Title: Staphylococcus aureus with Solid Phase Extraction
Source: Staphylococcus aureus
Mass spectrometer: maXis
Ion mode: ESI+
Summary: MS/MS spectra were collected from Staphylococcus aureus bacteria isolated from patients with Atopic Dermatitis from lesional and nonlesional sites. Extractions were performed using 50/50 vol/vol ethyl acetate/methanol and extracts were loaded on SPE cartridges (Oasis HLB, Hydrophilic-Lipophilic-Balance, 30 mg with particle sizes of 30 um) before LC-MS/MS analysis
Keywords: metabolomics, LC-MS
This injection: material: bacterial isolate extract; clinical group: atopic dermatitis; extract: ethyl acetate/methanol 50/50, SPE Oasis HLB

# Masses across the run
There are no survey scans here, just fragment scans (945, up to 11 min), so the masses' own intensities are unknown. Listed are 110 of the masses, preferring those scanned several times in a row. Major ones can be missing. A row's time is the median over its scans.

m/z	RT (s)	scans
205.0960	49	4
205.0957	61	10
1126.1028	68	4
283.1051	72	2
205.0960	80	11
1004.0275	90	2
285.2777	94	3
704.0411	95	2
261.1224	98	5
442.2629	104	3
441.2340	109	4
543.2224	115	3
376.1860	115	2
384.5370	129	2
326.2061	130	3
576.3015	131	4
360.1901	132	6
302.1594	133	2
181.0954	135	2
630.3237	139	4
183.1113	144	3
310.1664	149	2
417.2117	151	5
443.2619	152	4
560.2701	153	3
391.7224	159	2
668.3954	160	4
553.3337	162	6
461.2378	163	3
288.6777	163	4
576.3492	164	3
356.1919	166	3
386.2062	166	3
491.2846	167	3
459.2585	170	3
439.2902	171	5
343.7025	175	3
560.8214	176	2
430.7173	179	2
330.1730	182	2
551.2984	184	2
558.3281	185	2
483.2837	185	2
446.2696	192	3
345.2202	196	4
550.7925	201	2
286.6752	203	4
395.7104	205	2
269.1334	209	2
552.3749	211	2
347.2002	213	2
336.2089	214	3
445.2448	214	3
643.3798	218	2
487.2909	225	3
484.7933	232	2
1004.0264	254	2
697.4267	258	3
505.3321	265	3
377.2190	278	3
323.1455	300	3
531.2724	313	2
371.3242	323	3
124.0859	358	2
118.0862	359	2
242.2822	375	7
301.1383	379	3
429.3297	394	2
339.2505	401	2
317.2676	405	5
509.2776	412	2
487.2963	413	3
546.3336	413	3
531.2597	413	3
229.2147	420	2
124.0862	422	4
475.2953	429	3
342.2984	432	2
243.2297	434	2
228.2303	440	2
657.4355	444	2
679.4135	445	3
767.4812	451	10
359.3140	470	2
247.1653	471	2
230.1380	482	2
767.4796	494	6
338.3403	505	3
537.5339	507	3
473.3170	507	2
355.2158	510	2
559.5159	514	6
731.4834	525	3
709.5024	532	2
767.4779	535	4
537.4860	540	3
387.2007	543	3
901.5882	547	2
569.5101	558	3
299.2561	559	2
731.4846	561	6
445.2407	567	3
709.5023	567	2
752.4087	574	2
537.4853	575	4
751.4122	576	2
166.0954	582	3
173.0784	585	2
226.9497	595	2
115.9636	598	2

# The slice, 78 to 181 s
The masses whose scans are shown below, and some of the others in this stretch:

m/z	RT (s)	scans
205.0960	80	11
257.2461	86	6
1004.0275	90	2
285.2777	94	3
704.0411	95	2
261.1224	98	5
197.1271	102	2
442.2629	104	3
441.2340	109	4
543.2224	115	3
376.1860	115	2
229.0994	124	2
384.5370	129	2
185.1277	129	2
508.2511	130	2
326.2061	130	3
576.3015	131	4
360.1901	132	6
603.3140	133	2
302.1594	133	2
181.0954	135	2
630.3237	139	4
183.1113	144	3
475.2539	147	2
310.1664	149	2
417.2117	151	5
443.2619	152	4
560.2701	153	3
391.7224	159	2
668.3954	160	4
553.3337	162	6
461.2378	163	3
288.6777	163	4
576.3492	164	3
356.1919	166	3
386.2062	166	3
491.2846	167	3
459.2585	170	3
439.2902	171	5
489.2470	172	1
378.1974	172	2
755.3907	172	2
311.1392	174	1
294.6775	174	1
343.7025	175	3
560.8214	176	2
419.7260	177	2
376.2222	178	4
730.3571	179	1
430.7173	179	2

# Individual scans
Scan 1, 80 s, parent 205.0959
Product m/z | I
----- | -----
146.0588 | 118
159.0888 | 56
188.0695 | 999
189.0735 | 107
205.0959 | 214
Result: Likely Tryptophan, NC(Cc1c[nH]c2ccccc12)C(=O)O (C11H12N2O2, [M+H]+). Class: Indoles and derivatives.
Peak assignments: 146.0588: C9H8NO+ loss of C2H5NO; 188.0695: C11H10NO2+ loss of NH3; 205.0959: C11H13N2O2+ precursor
Possible structures for C11H12N2O2 [M+H]+ (probability): Tryptophan, NC(Cc1c[nH]c2ccccc12)C(=O)O, p=78%; none of these, p=22%

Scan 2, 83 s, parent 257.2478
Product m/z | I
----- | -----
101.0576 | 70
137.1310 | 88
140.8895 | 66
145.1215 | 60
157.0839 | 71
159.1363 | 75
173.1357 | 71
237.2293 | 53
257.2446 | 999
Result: Ion formula probably C16H33O2+.
Peak assignments: 101.0576: C5H9O2+; 137.1310: C10H17+; 145.1215: C8H17O2+; 159.1363: C9H19O2+ loss of C7H14; 257.2446: C16H33O2+ precursor
Possible structures for C16H32O2 [M+H]+ (probability): heptyl 7-methyloctanoate, CCCCCCCOC(=O)CCCCCC(C)C, p=20%; heptyl nonanoate, CCCCCCCCC(=O)OCCCCCCC, p=6%; Octyl octanoate, CCCCCCCCOC(=O)CCCCCCC, p=5%; 6-methylheptyl octanoate, CCCCCCCC(=O)OCCCCCC(C)C, p=3%; none of these, p=66%

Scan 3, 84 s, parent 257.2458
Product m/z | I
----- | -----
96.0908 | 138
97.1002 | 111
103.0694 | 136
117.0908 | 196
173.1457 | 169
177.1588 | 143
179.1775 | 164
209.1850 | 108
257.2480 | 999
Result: Ion formula probably C16H33O2+.

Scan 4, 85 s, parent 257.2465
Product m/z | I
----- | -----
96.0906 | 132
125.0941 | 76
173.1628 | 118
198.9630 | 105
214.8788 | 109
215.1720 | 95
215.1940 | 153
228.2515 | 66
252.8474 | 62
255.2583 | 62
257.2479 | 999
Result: The ion is C16H33O2+. This scan alone may not settle the call.

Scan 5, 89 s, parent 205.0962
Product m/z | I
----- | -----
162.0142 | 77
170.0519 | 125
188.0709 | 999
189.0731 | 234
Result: Likely formula C11H12N2O2 ([M+H]+, ion C11H13N2O2+).
Peak assignments: 188.0709: C11H10NO2+ loss of NH3

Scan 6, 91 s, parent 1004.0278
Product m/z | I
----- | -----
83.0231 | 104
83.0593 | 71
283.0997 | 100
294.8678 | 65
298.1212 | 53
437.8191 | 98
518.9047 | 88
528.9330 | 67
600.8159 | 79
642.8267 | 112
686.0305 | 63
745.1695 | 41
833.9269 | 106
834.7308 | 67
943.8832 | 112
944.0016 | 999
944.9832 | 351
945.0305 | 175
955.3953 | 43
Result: Mass differences fit C2H4O2 to 944.0016. By mass alone: 83.0231 C3H3N2O+. Formula: undetermined. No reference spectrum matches.

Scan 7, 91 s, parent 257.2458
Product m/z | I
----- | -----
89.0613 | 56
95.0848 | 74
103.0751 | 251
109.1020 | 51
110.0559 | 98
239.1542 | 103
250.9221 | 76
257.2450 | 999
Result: Tentatively Ethyl myristate, CCCCCCCCCCCCCC(=O)OCC or a related isomer (C16H32O2, [M+H]+). Class: Fatty Acyls.
Peak assignments: 95.0848: C7H11+; 103.0751: C5H11O2+; 109.1020: C8H13+; 257.2450: C16H33O2+ precursor

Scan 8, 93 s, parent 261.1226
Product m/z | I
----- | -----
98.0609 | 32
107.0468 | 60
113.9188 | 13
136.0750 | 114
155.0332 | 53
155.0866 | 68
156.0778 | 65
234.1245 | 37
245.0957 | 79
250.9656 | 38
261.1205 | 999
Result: Tentatively cyclo(tyrosyl-prolyl), O=C1NC(Cc2ccc(O)cc2)C(=O)N2CCCC12 or a related isomer (C14H16N2O3, [M+H]+).

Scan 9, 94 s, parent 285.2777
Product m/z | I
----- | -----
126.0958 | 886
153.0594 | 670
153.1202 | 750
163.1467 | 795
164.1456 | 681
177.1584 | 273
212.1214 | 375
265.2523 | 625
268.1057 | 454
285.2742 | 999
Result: Ion formula probably C18H37O2+. This scan alone may not settle the call.

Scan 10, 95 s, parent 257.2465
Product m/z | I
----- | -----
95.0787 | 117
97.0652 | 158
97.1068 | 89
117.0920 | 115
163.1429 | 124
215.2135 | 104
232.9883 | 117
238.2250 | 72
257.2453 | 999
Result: Ion formula probably C16H33O2+.

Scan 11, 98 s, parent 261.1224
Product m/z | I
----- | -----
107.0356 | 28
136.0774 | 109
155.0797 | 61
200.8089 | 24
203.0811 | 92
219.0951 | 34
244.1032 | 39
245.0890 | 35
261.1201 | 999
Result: The ion is C14H17N2O3+. Class: Carboxylic acids and derivatives. This scan alone may not settle the call.
Peak assignments: 155.0797: C7H11N2O2+; 203.0811: C11H11N2O2+ loss of C3H6O; 245.0890: C13H13N2O3+ loss of CH4; 261.1201: C14H17N2O3+ precursor

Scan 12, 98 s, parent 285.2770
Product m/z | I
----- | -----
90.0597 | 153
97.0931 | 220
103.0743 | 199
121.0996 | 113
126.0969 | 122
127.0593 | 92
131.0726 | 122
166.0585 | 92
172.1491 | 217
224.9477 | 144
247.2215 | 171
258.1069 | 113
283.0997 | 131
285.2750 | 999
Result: Ion formula probably C18H37O2+. This scan alone may not settle the call.

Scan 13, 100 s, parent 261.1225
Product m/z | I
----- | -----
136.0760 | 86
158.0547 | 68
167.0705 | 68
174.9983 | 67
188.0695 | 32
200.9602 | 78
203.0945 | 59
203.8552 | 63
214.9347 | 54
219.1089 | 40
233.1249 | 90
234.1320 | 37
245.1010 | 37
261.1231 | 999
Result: The ion is C14H17N2O3+. This scan alone may not settle the call.

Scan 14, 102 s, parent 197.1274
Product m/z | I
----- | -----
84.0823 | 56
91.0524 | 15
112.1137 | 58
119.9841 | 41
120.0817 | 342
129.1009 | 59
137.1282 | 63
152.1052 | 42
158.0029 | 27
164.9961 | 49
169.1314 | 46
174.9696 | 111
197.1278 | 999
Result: The ion is C10H17N2O2+. This scan alone may not settle the call.
Peak assignments: 84.0823: C5H10N+; 91.0524: C7H7+; 120.0817: C8H10N+ loss of C2H7NO2; 129.1009: C6H13N2O+ loss of C4H4O; 152.1052: C9H14NO+ loss of CH3NO; 169.1314: C9H17N2O+ loss of CO; 197.1278: C10H17N2O2+ precursor
Possible structures for C10H16N2O2 [M+H]+ (probability): N-(2-oxoazepan-3-yl)but-2-enamide, CC=CC(=O)NC1CCCCNC1=O, p=13%; none of these, p=87%

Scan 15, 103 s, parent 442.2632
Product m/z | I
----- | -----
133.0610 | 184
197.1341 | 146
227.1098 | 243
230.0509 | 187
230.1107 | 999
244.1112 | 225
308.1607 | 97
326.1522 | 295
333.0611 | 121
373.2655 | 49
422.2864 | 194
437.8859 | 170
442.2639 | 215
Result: Likely formula C20H35N5O6 ([M+H]+, ion C20H36N5O6+). This scan alone may not settle the call.
Peak assignments: 133.0610: C4H9N2O3+; 230.0509: C6H8N5O5+; 308.1607: C15H22N3O4+; 442.2639: C20H36N5O6+ precursor
Possible structures for C20H35N5O6 [M+H]+ (probability): CCC(C)C(N)C(=O)NC(C(=O)N1CCCC1C(=O)NC(CC(N)=O)C(=O)O)C(C)C (in silico), p=8%; CC(C)CC(N)C(=O)NC(C(=O)N1CCCC1C(=O)NC(CC(N)=O)C(=O)O)C(C)C (in silico), p=4%; none of these, p=88%

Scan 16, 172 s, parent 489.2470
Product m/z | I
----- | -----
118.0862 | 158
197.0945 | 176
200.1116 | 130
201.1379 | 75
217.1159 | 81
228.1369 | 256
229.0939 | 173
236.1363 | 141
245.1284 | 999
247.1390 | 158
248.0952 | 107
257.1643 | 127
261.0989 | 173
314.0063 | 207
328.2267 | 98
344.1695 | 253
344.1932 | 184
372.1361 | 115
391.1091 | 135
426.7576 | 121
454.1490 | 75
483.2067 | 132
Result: The ion is C28H33N4O4+. This scan alone may not settle the call.
Peak assignments: 118.0862: C5H12NO2+; 197.0945: C14H13O+; 201.1379: C13H17N2+; 217.1159: C9H17N2O4+; 228.1369: C15H18NO+; 236.1363: C12H18N3O2+; 245.1284: C14H17N2O2+; 247.1390: C9H19N4O4+; 257.1643: C16H21N2O+; 344.1932: C19H26N3O3+

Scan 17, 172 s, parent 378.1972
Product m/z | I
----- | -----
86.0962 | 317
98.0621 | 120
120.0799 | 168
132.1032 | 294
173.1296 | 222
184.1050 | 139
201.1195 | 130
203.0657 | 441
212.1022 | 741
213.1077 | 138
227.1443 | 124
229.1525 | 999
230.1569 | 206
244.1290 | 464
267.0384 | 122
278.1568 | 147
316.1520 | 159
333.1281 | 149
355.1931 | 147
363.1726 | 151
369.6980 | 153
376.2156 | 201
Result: Ion formula probably C19H28N3O5+. This spectrum alone may not be enough to confirm it.
Peak assignments: 86.0962: C5H12N+; 120.0799: C8H10N+; 132.1032: C6H14NO2+; 173.1296: C8H17N2O2+; 203.0657: C7H11N2O5+; 212.1022: C9H14N3O3+; 227.1443: C16H19O+; 229.1525: C11H21N2O3+; 244.1290: C10H18N3O4+; 316.1520: C18H22NO4+ loss of CH6N2O
Possible structures for C19H27N3O5 [M+H]+ (probability): Tyr-Pro-Val, CC(C)C(NC(=O)C1CCCN1C(=O)C(N)Cc1ccc(O)cc1)C(=O)O, p=40%; none of these, p=60%

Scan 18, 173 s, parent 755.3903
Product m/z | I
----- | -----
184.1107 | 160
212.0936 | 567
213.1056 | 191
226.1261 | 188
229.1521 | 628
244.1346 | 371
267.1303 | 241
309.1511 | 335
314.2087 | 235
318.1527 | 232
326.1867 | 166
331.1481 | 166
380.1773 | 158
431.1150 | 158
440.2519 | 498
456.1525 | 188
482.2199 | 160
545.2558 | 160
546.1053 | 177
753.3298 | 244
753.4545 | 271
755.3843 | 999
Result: Likely formula C33H54N8O12 ([M+H]+, ion C33H55N8O12+). This scan alone may not settle the call.
Peak assignments: 184.1107: C13H14N+; 755.3843: C33H55N8O12+ precursor

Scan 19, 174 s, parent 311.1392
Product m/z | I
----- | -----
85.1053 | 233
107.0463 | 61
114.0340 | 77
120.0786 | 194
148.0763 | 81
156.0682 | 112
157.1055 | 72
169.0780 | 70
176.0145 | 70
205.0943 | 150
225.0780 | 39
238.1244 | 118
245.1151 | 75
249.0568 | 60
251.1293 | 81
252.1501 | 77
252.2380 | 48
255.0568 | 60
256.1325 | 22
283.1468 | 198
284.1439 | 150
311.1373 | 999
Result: Ion formula probably C18H19N2O3+. This scan alone may not settle the call.

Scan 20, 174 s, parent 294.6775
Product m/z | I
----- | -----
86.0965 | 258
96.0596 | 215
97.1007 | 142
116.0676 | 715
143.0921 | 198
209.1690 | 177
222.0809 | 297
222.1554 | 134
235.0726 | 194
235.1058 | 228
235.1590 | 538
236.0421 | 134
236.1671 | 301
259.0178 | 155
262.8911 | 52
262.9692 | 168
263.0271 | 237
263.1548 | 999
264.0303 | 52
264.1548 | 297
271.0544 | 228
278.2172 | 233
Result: By mass alone: 86.0965 C5H12N+. Possible markers: 86.0965 (leucine or isoleucine immonium). Formula: undetermined. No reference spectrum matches.

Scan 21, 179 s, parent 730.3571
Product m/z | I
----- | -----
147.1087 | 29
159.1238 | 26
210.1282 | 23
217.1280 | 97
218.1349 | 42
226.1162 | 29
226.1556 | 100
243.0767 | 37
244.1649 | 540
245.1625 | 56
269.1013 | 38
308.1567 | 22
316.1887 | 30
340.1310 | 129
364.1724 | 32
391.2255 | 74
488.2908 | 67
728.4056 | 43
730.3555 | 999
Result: Likely formula C35H51N7O8S ([M+H]+, ion C35H52N7O8S+).
Peak assignments: 159.1238: C6H15N4O+; 217.1280: C8H17N4O3+; 244.1649: C11H22N3O3+; 730.3555: C35H52N7O8S+ precursor
Possible structures for C35H51N7O8S [M+H]+ (probability): CSCCC(NC(=O)C1CCC(=O)N1)C(=O)N1CCCC1C(=O)NC(Cc1ccccc1)C(=O)N1CCCC1C(=O)NC(CCCCN)C(=O)O (in silico), p=23%; none of these, p=77%

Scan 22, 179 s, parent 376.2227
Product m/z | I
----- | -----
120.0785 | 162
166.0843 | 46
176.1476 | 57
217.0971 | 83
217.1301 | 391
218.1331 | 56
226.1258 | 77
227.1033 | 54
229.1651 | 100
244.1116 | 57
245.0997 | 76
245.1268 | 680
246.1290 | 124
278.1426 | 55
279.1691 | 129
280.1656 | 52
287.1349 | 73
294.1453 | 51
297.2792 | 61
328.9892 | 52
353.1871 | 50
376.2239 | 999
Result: Likely formula C20H29N3O4 ([M+H]+, ion C20H30N3O4+). This scan alone may not settle the call.
Peak assignments: 120.0785: C8H10N+; 166.0843: C9H12NO2+; 217.0971: C12H13N2O2+; 244.1116: C18H14N+; 245.1268: C14H17N2O2+; 279.1691: C15H23N2O3+ loss of C5H7NO; 287.1349: C16H19N2O3+ loss of C4H11NO; 376.2239: C20H30N3O4+ precursor
Possible structures for C20H29N3O4 [M+H]+ (probability): Phe-Pro-Ile, CCC(C)C(NC(=O)C1CCCN1C(=O)C(N)Cc1ccccc1)C(=O)O, p=31%; none of these, p=69%

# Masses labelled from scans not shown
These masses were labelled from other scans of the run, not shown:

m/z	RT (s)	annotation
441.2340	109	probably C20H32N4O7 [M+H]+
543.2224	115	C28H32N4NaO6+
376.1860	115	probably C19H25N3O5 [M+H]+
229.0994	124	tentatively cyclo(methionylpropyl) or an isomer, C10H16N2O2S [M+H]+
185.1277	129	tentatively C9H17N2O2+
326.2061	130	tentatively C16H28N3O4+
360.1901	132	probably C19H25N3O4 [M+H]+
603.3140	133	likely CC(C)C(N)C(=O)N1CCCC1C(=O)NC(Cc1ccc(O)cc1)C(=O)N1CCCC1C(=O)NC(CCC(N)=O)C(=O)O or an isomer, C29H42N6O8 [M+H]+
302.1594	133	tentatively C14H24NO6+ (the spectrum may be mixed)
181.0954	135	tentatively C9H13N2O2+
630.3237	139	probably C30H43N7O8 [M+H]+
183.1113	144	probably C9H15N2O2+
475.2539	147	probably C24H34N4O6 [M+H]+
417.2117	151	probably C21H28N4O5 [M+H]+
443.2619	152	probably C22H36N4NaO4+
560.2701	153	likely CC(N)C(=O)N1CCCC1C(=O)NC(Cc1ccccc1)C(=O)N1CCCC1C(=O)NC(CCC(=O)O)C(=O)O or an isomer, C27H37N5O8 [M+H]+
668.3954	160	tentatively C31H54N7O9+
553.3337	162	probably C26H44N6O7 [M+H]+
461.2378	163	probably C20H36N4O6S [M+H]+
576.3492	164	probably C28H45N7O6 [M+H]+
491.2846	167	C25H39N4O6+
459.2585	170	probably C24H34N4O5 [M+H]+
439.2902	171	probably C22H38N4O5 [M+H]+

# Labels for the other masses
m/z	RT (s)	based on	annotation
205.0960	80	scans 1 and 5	likely Tryptophan, C11H12N2O2 [M+H]+
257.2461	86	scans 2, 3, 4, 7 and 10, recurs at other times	tentatively Ethyl myristate or an isomer, C16H32O2 [M+H]+ (perhaps background, or a peak's tail)
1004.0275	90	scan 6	unknown
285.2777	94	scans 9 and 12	tentatively C18H37O2+
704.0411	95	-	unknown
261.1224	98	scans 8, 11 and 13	tentatively cyclo(tyrosyl-prolyl) or an isomer, C14H16N2O3 [M+H]+
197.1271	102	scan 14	probably C10H17N2O2+
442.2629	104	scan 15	probably C20H35N5O6 [M+H]+
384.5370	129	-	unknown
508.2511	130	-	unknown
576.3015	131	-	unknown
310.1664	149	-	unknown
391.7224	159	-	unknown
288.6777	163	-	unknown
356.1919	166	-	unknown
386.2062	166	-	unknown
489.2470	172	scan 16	probably C28H33N4O4+
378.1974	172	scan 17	tentatively C19H28N3O5+
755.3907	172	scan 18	probably C33H54N8O12 [M+H]+
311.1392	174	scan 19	tentatively C18H19N2O3+
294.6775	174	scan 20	unknown
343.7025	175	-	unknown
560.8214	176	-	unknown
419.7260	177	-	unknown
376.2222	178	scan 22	probably C20H29N3O4 [M+H]+
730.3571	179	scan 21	probably C35H51N7O8S [M+H]+
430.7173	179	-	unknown